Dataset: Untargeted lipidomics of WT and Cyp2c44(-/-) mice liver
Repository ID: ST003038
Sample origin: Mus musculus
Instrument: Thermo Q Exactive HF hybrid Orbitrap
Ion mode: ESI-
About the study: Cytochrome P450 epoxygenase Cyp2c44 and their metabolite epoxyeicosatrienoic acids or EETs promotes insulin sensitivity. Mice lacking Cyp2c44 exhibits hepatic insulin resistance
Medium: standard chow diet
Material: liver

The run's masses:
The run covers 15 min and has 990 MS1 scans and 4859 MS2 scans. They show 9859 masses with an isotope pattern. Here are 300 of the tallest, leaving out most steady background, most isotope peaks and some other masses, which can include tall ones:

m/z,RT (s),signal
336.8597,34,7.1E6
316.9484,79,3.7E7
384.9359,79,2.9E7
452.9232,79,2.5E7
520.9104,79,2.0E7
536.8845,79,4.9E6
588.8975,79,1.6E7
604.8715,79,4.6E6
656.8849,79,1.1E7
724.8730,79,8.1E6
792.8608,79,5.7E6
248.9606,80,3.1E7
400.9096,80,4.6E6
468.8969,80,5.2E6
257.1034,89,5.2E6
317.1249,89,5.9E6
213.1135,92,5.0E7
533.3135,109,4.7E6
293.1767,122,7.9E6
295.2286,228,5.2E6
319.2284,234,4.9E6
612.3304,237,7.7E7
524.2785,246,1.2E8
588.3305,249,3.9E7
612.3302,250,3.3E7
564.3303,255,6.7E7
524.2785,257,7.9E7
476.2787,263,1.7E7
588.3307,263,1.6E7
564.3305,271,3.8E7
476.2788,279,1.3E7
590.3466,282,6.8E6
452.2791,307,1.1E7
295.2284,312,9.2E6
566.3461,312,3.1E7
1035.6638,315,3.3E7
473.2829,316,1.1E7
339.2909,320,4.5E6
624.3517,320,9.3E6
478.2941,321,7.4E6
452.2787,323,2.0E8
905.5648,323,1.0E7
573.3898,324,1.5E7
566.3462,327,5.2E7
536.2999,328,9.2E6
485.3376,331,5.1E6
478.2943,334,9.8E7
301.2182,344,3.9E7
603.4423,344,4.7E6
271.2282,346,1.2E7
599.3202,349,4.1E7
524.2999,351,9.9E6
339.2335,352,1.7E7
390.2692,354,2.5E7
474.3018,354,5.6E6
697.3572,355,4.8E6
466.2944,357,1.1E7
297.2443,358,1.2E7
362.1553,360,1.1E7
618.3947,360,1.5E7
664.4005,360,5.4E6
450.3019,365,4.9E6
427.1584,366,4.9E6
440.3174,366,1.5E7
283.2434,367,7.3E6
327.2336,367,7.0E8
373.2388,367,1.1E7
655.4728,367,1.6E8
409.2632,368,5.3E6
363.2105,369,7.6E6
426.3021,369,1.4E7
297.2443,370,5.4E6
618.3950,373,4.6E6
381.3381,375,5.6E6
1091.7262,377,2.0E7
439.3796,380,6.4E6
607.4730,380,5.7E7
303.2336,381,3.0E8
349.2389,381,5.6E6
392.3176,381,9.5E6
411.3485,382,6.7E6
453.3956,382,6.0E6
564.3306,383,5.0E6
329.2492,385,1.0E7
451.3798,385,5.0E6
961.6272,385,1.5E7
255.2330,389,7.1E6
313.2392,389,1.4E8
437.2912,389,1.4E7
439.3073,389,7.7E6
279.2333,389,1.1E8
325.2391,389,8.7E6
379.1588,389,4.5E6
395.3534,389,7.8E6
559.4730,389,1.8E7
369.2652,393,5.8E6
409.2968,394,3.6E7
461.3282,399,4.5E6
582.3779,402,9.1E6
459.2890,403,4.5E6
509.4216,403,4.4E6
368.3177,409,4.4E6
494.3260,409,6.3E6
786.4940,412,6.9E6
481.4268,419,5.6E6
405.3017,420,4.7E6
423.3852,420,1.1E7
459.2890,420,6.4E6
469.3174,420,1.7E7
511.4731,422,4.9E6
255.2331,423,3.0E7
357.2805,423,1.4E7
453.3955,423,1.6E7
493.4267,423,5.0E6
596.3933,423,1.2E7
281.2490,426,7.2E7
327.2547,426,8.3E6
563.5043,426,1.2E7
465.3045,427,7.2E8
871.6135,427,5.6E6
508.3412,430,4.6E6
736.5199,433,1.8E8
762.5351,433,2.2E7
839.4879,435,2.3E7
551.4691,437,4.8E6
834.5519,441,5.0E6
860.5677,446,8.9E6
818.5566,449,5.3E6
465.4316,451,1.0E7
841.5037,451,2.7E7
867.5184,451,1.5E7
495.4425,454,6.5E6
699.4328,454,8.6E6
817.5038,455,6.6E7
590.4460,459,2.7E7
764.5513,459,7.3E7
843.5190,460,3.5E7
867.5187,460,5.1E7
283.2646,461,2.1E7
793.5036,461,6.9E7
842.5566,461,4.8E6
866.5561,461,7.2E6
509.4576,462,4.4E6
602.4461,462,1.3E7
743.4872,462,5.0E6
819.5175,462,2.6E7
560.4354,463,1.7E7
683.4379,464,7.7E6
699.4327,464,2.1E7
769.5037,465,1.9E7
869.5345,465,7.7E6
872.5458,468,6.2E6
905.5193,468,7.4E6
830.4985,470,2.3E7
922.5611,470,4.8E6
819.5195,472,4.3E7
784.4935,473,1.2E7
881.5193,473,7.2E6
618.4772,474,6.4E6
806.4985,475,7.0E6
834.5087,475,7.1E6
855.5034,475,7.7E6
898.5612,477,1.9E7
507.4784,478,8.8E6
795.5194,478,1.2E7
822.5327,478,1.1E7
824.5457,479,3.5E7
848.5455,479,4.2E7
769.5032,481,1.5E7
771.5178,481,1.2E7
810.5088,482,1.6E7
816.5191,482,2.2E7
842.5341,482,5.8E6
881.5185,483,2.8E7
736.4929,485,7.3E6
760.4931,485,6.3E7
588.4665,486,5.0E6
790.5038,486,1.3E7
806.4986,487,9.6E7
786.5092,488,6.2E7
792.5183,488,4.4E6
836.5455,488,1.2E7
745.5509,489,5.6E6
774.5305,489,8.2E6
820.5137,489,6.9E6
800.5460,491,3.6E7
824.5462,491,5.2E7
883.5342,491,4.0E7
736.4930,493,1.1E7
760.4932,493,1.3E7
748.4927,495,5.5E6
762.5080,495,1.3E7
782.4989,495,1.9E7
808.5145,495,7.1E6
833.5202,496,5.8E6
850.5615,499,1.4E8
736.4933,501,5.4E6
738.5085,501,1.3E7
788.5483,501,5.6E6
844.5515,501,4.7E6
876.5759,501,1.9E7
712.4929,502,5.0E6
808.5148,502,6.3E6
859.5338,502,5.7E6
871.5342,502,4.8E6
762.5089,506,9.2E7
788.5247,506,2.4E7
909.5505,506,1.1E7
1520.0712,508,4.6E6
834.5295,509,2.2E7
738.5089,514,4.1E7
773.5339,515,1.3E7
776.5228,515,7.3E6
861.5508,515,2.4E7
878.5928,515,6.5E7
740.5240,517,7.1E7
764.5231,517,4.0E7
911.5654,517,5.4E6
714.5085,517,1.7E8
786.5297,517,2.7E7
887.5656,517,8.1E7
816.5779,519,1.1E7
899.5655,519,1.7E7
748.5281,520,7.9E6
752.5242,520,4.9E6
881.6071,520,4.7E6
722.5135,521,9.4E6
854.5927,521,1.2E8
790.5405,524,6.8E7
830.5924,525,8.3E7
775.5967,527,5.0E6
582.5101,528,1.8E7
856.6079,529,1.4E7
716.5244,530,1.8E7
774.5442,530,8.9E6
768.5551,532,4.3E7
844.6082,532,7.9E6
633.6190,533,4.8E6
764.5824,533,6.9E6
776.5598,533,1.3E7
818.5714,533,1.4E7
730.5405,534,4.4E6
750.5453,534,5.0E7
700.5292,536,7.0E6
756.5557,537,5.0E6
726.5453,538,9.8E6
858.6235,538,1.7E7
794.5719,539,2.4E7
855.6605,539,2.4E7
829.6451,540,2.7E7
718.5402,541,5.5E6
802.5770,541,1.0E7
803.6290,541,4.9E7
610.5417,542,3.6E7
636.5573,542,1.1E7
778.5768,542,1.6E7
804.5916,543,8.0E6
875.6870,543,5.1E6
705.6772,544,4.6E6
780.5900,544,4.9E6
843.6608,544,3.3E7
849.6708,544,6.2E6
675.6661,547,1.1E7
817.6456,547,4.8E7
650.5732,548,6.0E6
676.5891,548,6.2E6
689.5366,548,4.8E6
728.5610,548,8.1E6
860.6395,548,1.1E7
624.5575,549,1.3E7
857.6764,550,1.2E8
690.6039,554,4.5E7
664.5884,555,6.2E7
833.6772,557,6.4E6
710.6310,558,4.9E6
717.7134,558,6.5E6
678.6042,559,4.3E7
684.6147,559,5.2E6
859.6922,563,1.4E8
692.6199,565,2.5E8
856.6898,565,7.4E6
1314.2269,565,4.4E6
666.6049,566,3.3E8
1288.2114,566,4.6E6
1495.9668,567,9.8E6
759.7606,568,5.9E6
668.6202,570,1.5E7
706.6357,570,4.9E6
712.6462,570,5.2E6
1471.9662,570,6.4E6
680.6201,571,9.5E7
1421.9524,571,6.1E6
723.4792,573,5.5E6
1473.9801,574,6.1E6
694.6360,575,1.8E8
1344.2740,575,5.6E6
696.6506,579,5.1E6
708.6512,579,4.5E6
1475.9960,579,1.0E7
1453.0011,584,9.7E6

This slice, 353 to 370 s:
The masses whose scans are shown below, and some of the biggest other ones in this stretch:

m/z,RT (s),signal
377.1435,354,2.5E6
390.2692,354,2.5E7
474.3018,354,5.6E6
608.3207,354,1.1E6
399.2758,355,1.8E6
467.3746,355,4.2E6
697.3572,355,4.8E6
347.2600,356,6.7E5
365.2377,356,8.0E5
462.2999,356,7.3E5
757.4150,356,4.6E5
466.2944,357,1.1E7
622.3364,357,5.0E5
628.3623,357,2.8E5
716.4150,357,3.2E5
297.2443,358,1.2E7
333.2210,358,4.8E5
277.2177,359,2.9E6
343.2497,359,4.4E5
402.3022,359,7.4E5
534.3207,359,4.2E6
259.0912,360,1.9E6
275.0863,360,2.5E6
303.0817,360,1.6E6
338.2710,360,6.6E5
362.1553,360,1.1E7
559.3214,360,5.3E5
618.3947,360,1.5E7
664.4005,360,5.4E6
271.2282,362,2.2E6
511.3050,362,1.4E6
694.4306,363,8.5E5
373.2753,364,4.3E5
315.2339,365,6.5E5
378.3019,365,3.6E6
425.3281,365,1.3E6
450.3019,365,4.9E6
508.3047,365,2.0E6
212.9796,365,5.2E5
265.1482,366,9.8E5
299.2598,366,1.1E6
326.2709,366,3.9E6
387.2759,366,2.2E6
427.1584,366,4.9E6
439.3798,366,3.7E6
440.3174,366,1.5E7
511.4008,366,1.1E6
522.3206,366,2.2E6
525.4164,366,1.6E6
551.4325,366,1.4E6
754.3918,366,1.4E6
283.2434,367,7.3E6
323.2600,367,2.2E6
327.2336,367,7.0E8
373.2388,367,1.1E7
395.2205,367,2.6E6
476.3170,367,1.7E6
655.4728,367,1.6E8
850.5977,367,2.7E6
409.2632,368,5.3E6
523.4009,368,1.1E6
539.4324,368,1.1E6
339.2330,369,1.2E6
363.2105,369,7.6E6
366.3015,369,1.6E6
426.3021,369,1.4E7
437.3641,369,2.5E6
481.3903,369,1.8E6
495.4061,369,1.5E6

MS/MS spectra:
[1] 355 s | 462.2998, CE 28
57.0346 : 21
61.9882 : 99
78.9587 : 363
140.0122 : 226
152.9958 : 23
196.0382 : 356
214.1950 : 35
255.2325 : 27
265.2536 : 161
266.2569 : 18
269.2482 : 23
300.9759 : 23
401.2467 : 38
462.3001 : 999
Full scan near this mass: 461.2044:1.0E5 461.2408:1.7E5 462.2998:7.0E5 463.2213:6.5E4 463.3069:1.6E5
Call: The ion is C23H45NO6P-. Estimated probability 1.00. Likely class: Glycerophospholipids.
Fragment ions:
462.3001 = precursor
401.2467 = C21H38O5P- (loss of C2H7NO)
269.2482 = C17H33O2-
265.2536 = C18H33O-
255.2325 = C16H31O2-
196.0382 = C5H11NO5P-
152.9958 = C3H6O5P-
140.0122 = C2H7NO4P-
78.9587 = O3P-
57.0346 = C3H5O-

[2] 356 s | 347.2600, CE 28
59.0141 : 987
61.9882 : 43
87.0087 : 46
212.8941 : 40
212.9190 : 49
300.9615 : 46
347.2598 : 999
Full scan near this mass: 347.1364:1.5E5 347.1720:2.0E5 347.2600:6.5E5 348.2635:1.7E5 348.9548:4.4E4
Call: Tentative composition C22H35O3-. Estimated probability 0.58.
Fragment ions:
347.2598 = precursor
87.0087 = C3H3O3-
59.0141 = C2H3O2-

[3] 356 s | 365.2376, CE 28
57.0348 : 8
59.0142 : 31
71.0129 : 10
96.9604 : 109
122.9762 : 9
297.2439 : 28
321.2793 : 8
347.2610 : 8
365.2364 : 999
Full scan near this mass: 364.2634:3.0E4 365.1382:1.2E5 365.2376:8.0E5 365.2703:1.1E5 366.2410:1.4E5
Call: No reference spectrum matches. Tentative formulas, best first: C18H37O5S- 0.89. The first would be C18H38O5S as [M-H]-. If C18H37O5S-: assigned product ions: 297.2439 C18H33O3-, 122.9762 C2H3O4S-, 96.9604 HO4S-, 59.0142 C2H3O2-, 57.0348 C3H5O-.

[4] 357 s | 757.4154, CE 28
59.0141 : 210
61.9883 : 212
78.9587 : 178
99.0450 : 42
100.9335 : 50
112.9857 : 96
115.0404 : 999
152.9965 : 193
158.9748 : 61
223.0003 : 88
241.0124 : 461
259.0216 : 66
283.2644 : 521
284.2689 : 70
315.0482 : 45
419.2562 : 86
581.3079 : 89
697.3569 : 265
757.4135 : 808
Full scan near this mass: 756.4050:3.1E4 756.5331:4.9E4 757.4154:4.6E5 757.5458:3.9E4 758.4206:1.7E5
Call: Tentative composition C35H66O15P-. Estimated probability 0.59.
Fragment ions:
757.4135 = precursor
697.3569 = C32H58O14P- (loss of C3H8O)
419.2562 = C21H40O6P-
315.0482 = C9H16O10P-
283.2644 = C18H35O2-
241.0124 = C6H10O8P-
152.9965 = C3H6O5P-
115.0404 = C5H7O3-
99.0450 = C5H7O2-
78.9587 = O3P-
59.0141 = C2H3O2-

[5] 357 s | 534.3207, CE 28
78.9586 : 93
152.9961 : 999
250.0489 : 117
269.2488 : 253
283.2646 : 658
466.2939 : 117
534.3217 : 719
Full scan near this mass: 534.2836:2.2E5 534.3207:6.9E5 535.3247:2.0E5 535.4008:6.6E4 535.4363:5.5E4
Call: Probably PE 21:1, C26H50NO8P, as [M-H]-. Estimated probability 0.76.
Fragment ions:
534.3217 = precursor
466.2939 = C22H45NO7P- (loss of C4H4O)
283.2646 = C18H35O2-
269.2488 = C17H33O2-
250.0489 = C8H13NO6P-
152.9961 = C3H6O5P-
78.9586 = O3P-

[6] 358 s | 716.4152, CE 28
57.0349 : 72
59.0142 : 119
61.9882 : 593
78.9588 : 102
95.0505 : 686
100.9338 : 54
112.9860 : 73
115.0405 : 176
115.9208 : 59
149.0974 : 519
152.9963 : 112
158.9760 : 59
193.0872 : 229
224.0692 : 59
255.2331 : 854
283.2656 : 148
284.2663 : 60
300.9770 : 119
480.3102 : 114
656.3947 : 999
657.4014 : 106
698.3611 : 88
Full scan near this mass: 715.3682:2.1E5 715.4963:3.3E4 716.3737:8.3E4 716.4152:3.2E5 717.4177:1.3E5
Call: Tentative composition C34H64NNaO11P-. Another ion of the same compound would help confirm this. Estimated probability 0.75.
Fragment ions:
480.3102 = C23H47NO7P-
283.2656 = C18H35O2-
255.2331 = C16H31O2-
193.0872 = C11H13O3-
149.0974 = C10H13O-
115.0405 = C5H7O3-
112.9860 = C2H2NaO4-
95.0505 = C6H7O-
78.9588 = O3P-
59.0142 = C2H3O2-
57.0349 = C3H5O-

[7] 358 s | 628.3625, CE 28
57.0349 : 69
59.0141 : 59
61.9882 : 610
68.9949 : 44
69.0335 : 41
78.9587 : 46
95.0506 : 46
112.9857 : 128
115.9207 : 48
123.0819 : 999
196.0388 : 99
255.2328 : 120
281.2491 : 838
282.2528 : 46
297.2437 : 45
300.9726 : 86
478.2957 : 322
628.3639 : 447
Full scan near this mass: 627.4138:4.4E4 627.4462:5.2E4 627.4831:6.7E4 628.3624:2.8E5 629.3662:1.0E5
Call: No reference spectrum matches. Formula: undetermined. Fragments with one fitting formula: 123.0819 C8H11O-, 59.0141 C2H3O2-, 57.0349 C3H5O-.

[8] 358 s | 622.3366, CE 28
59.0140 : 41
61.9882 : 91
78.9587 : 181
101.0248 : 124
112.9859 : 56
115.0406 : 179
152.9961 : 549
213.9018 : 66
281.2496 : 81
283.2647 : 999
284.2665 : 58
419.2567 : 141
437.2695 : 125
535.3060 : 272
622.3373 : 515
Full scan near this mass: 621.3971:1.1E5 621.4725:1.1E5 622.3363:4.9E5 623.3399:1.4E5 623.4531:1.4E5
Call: A weak lead: PS 23:1;O, C29H54NO11P, [M-H]-. Estimated probability 0.89.
Fragment ions:
622.3373 = precursor
535.3060 = C26H48O9P- (loss of C3H5NO2)
419.2567 = C21H40O6P-
283.2647 = C18H35O2-
281.2496 = C18H33O2-
152.9961 = C3H6O5P-
115.0406 = C5H7O3-
101.0248 = C4H5O3-
78.9587 = O3P-
59.0140 = C2H3O2-

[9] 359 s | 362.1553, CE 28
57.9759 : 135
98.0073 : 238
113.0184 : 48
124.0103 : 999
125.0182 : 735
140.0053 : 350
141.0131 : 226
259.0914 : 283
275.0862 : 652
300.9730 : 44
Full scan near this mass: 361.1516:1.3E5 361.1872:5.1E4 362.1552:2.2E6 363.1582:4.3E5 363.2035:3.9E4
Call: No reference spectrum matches. Tentative formulas, best first: C18H24N3O3S- 0.73. The first would be C18H25N3O3S as [M-H]-. If C18H24N3O3S-: fragments: 275.0862 C14H15N2O2S-, 259.0914 C14H15N2OS-, 141.0131 C5H5N2OS-, 125.0182 C5H5N2S-, 113.0184 C4H5N2S-, 98.0073 C4H4NS-, 57.9759 CNS-.

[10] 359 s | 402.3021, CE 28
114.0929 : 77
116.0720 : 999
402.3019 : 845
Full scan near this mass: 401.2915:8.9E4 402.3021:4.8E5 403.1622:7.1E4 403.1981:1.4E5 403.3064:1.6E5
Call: C25H40NO3-; most likely C25H41NO3 as [M-H]-. No structure assigned. Estimated probability 0.92.
Fragment ions:
402.3019 = precursor
116.0720 = C5H10NO2-
114.0929 = C6H12NO-

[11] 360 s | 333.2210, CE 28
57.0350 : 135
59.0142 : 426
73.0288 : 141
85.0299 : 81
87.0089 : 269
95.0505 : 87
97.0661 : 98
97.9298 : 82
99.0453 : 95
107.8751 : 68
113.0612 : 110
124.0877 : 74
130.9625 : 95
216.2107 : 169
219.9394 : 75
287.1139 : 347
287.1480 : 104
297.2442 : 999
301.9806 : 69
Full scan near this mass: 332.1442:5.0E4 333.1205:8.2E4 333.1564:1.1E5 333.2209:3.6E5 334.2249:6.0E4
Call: C18H34ClO3-; most likely C18H34O3 as [M+Cl]-. No structure assigned. Estimated probability 0.92.
Fragment ions:
297.2442 = C18H33O3- (loss of HCl)
113.0612 = C6H9O2-
99.0453 = C5H7O2-
97.0661 = C6H9O-
95.0505 = C6H7O-
87.0089 = C3H3O3-
85.0299 = C4H5O2-
73.0288 = C3H5O2-
59.0142 = C2H3O2-
57.0350 = C3H5O-
Possible structures for C18H34O3 [M+Cl]- (probability):
FA 18:1+1O, CCCCCCCCC1OC1CCCCCCCC(=O)O 22%
5-[(1R)-1-hydroxytetradecyl]oxolan-2-one, CCCCCCCCCCCCCC(O)C1CCC(=O)O1 10%
7-[(1R)-1-hydroxydodecyl]oxepan-2-one, CCCCCCCCCCCC(O)C1CCCCC(=O)O1 5%
CCCCCCCCCCCCCC1CC(O)CC(=O)O1 (in silico) 4%
something else 59%

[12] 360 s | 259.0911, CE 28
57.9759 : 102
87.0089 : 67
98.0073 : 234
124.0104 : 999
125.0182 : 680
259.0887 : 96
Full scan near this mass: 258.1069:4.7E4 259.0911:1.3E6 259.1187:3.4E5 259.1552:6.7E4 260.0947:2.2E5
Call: Level 4: C14H15N2OS-.
Fragment ions:
259.0887 = precursor
125.0182 = C5H5N2S-
124.0104 = C5H4N2S-•
98.0073 = C4H4NS-
57.9759 = CNS-

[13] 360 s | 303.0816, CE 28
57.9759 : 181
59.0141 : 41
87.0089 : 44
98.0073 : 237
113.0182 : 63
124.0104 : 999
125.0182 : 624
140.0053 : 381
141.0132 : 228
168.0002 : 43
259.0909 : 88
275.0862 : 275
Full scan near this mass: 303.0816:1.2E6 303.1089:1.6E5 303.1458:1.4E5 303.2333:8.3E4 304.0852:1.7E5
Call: Level 4: C15H15N2O3S-.
Fragment ions:
275.0862 = C14H15N2O2S- (loss of CO)
259.0909 = C14H15N2OS- (loss of CO2)
141.0132 = C5H5N2OS-
140.0053 = C5H4N2OS-•
125.0182 = C5H5N2S-
124.0104 = C5H4N2S-•
113.0182 = C4H5N2S-
98.0073 = C4H4NS-
87.0089 = C3H3O3-
59.0141 = C2H3O2-
57.9759 = CNS-

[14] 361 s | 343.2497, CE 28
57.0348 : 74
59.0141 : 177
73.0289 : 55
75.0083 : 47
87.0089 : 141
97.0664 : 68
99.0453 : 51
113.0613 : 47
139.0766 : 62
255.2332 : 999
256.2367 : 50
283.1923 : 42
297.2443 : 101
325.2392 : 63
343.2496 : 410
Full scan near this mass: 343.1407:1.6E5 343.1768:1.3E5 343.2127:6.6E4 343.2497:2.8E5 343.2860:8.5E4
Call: Comes out with scan 11, and the two masses fit one molecule, C18H34O3, as [M+Cl]- there and [M+HCOO]- here. That would make the ion C19H35O5-.
Fragment ions:
343.2496 = precursor
325.2392 = C19H33O4- (loss of H2O)
297.2443 = C18H33O3- (loss of CH2O2)
283.1923 = C16H27O4- (loss of C3H8O)
255.2332 = C16H31O2- (loss of C3H4O3)
139.0766 = C8H11O2-
113.0613 = C6H9O2-
99.0453 = C5H7O2-
97.0664 = C6H9O-
87.0089 = C3H3O3-
75.0083 = C2H3O3-
73.0289 = C3H5O2-
59.0141 = C2H3O2-
57.0348 = C3H5O-

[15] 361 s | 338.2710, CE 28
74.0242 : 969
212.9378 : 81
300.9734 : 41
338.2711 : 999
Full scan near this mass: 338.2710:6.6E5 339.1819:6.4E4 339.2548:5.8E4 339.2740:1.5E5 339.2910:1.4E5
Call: C20H36NO3-; most likely C20H37NO3 as [M-H]-. No structure assigned. Estimated probability 0.97. Likely class: Carboxylic acids and derivatives.
Fragment ions:
338.2711 = precursor
74.0242 = C2H4NO2-

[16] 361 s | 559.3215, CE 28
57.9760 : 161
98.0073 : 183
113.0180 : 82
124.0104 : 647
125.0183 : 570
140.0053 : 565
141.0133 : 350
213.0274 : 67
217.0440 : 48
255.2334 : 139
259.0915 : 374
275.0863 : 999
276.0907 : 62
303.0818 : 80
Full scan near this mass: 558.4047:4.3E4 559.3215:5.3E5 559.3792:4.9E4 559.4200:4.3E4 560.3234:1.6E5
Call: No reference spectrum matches. Tentative formulas, best first: C31H47N2O5S- 0.67. The first would be C31H48N2O5S as [M-H]-. If C31H47N2O5S-: fragment formulas: 259.0915 C14H15N2OS-, 255.2334 C16H31O2-, 217.0440 C11H9N2OS-, 141.0133 C5H5N2OS-, 125.0183 C5H5N2S-, 113.0180 C4H5N2S-, 98.0073 C4H4NS-, 57.9760 CNS-.

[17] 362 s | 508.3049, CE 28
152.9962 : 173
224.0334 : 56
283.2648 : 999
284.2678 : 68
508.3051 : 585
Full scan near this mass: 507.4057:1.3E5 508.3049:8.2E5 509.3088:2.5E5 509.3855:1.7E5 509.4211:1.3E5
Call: C29H43NNaO5-; most likely C28H43NO3 as [M-H+HCOONa]-. No structure assigned. Another ion of the same compound would help confirm this. Estimated probability 0.87.
Fragment ions:
508.3051 = precursor
283.2648 = C18H35O2-
224.0334 = C11H7NNaO3-

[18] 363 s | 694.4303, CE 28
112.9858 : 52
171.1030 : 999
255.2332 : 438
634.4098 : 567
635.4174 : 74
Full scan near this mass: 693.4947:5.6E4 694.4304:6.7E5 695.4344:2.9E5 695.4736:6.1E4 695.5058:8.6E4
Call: A weak lead: PC 25:1;O, C33H64NO9P, [M+HCOO]-. Estimated probability 0.57.
Fragment ions:
634.4098 = C32H61NO9P- (loss of C2H4O2)
255.2332 = C16H31O2-
171.1030 = C9H15O3-

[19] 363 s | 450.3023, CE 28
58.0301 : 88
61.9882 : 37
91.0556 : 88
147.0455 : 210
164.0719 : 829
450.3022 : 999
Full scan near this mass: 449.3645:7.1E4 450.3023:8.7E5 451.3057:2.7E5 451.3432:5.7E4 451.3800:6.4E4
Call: A weak lead: FA 20:4 amide of phenylalanine, C29H41NO3, [M-H]-. Estimated probability 0.60.
Fragment ions:
450.3022 = precursor
164.0719 = C9H10NO2-
147.0455 = C9H7O2-
91.0556 = C7H7-
58.0301 = C2H4NO-

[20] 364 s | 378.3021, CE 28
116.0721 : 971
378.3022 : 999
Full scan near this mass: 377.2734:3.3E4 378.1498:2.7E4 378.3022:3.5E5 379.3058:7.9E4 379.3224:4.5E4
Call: A weak lead: FA 18:2 amide of valine, C23H41NO3, [M-H]-. Estimated probability 0.60.
Fragment ions:
378.3022 = precursor
116.0721 = C5H10NO2-

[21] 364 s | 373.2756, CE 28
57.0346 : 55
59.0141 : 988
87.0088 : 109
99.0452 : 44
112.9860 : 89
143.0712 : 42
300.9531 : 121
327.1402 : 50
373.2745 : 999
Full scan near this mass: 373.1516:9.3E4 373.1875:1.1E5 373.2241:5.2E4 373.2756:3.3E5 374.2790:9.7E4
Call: Tentative composition C24H37O3-. Estimated probability 0.60.
Fragment ions:
373.2745 = precursor
143.0712 = C7H11O3-
99.0452 = C5H7O2-
87.0088 = C3H3O3-
59.0141 = C2H3O2-
57.0346 = C3H5O-
Possible structures for C24H38O3 [M-H]- (probability):
CC1CCC2(OC1)OC1C3CC=C4CC(O)CCC4(C)C3CCC1(C)C2C 12%
something else 88%

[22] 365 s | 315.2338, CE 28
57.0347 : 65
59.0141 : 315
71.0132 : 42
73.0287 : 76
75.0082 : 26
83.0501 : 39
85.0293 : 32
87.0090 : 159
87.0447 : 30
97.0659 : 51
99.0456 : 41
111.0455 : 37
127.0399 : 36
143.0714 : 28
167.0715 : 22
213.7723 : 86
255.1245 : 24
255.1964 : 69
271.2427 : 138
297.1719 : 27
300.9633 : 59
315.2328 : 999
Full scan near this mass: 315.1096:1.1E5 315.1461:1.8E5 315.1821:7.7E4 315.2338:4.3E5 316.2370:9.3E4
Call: Tentative composition C21H31O2-. Estimated probability 0.67. The spectrum may be mixed.
Fragment ions:
315.2328 = precursor
271.2427 = C20H31- (loss of CO2)
111.0455 = C6H7O2-
99.0456 = C5H7O2-
97.0659 = C6H9O-
87.0447 = C4H7O2-
85.0293 = C4H5O2-
83.0501 = C5H7O-
73.0287 = C3H5O2-
71.0132 = C3H3O2-
59.0141 = C2H3O2-
57.0347 = C3H5O-

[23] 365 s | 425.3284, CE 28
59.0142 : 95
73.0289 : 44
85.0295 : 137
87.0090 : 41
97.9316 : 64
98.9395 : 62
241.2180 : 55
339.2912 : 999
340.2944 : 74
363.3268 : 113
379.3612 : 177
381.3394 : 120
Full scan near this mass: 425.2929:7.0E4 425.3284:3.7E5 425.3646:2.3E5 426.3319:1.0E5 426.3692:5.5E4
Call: Tentative composition C25H45O5-. Another ion of the same compound would help confirm this. Estimated probability 0.60. The spectrum may be mixed.
Fragment ions:
381.3394 = C24H45O3- (loss of CO2)
363.3268 = C24H43O2- (loss of CH2O3)
339.2912 = C21H39O3- (loss of C4H6O2)
241.2180 = C15H29O2-
87.0090 = C3H3O3-
85.0295 = C4H5O2-
73.0289 = C3H5O2-
59.0142 = C2H3O2-

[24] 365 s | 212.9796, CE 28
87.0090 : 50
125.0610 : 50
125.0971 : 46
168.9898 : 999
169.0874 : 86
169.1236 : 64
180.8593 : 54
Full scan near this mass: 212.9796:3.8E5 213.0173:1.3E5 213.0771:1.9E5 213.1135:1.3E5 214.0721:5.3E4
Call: [M-H]- of C4HF7O2; probably PFBA, O=C(O)C(F)(F)C(F)(F)C(F)(F)F or a near isomer. Estimated probability 0.84. Likely class: Alkyl halides. The spectrum may be mixed.
Fragment ions:
168.9898 = C3F7- (loss of CO2)
Possible structures for C4HF7O2 [M-H]- (probability):
PFBA, O=C(O)C(F)(F)C(F)(F)C(F)(F)F 48%
something else 52%

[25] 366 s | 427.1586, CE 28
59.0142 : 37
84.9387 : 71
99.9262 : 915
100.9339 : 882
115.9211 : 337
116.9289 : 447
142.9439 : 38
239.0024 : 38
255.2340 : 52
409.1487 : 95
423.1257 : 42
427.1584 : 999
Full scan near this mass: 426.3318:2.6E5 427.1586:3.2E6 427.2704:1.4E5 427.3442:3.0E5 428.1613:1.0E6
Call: Probably not a sample metabolite as such: iron adduct ion, FeC15H35N2O6S-. Estimated probability 0.59.

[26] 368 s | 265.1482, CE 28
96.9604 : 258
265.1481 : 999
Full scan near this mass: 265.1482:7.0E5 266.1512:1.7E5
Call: C12H25O4S-; most likely C12H26O4S as [M-H]-. No structure assigned. Estimated probability 0.85. Likely class: Organic sulfuric acids and derivatives.
Fragment ions:
265.1481 = precursor
96.9604 = HO4S-

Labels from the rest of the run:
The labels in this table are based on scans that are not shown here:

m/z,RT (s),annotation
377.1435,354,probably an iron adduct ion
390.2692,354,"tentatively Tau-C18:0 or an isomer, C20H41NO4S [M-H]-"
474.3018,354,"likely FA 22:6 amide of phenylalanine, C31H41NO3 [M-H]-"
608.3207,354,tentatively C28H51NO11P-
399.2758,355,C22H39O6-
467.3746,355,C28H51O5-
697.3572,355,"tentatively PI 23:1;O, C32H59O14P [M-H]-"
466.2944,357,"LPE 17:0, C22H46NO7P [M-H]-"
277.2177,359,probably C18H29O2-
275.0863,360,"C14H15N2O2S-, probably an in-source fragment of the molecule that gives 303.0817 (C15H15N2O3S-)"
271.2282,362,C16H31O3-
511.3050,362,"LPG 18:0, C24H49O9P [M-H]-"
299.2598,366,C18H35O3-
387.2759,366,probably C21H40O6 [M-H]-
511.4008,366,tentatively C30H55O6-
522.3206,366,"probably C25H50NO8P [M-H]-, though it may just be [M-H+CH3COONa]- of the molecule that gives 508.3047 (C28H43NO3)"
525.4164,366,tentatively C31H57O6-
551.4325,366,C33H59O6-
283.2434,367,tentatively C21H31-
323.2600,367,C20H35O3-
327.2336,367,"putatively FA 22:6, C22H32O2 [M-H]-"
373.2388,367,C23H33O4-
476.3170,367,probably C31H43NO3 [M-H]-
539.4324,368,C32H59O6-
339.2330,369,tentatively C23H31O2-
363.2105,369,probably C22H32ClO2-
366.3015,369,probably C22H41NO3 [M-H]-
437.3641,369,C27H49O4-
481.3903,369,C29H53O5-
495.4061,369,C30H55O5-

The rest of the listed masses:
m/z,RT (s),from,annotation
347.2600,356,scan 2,tentatively C22H35O3-
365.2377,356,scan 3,not assigned
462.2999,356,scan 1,C23H45NO6P-
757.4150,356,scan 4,tentatively C35H66O15P-
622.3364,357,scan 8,"tentatively PS 23:1;O, C29H54NO11P [M-H]-"
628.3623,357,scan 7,not assigned
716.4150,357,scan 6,tentatively C34H64NNaO11P-
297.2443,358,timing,probably [M-H]- of the molecule that gives 333.2210 (C18H34O3)
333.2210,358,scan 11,probably C18H34O3 [M+Cl]-
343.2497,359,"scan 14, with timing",probably [M+HCOO]- of the molecule that gives 333.2210 (C18H34O3)
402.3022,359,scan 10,probably C25H41NO3 [M-H]-
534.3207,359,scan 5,"likely PE 21:1, C26H50NO8P [M-H]-"
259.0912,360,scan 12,C14H15N2OS-
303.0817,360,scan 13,C15H15N2O3S-
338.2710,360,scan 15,probably C20H37NO3 [M-H]-
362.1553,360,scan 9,not assigned
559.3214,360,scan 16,not assigned
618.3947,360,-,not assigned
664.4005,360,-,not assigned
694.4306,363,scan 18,"tentatively PC 25:1;O, C33H64NO9P [M+HCOO]-"
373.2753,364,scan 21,tentatively C24H37O3-
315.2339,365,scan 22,tentatively C21H31O2- (the spectrum may be mixed)
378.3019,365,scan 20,"tentatively FA 18:2 amide of valine, C23H41NO3 [M-H]-"
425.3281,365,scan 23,tentatively C25H45O5- (the spectrum may be mixed)
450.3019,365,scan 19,"tentatively FA 20:4 amide of phenylalanine, C29H41NO3 [M-H]-"
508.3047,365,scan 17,probably C28H43NO3 [M-H+HCOONa]-
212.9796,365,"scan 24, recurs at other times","likely PFBA or an isomer, C4HF7O2 [M-H]- (the spectrum may be mixed), usually a lab contaminant (perhaps background, or a peak's tail)"
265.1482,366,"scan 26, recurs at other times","probably C12H26O4S [M-H]- (perhaps background, or a peak's tail)"
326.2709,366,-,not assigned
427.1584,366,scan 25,probably an iron adduct ion
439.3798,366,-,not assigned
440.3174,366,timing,probably [M-H]- of the molecule that gives 508.3047 (C28H43NO3)
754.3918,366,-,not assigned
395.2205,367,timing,probably [M-H+HCOONa]- of the molecule that gives 327.2336 (putatively FA 22:6)
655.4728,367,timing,probably [2M-H]- of the molecule that gives 327.2336 (putatively FA 22:6)
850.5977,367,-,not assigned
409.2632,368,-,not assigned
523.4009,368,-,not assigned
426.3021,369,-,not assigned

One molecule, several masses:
- At 358 s, 3 masses probably come from one molecule, C18H34O3: 333.2210 [M+Cl]-, 297.2443 [M-H]- and 343.2497 [M+HCOO]-.
- At 365 s, 2 masses probably come from one molecule, C28H43NO3: 508.3047 [M-H+HCOONa]- and 440.3174 [M-H]-.
- At 367 s, 3 masses probably come from one molecule, putatively FA 22:6 (C22H32O2): 327.2336 [M-H]-, 395.2205 [M-H+HCOONa]- and 655.4728 [2M-H]-.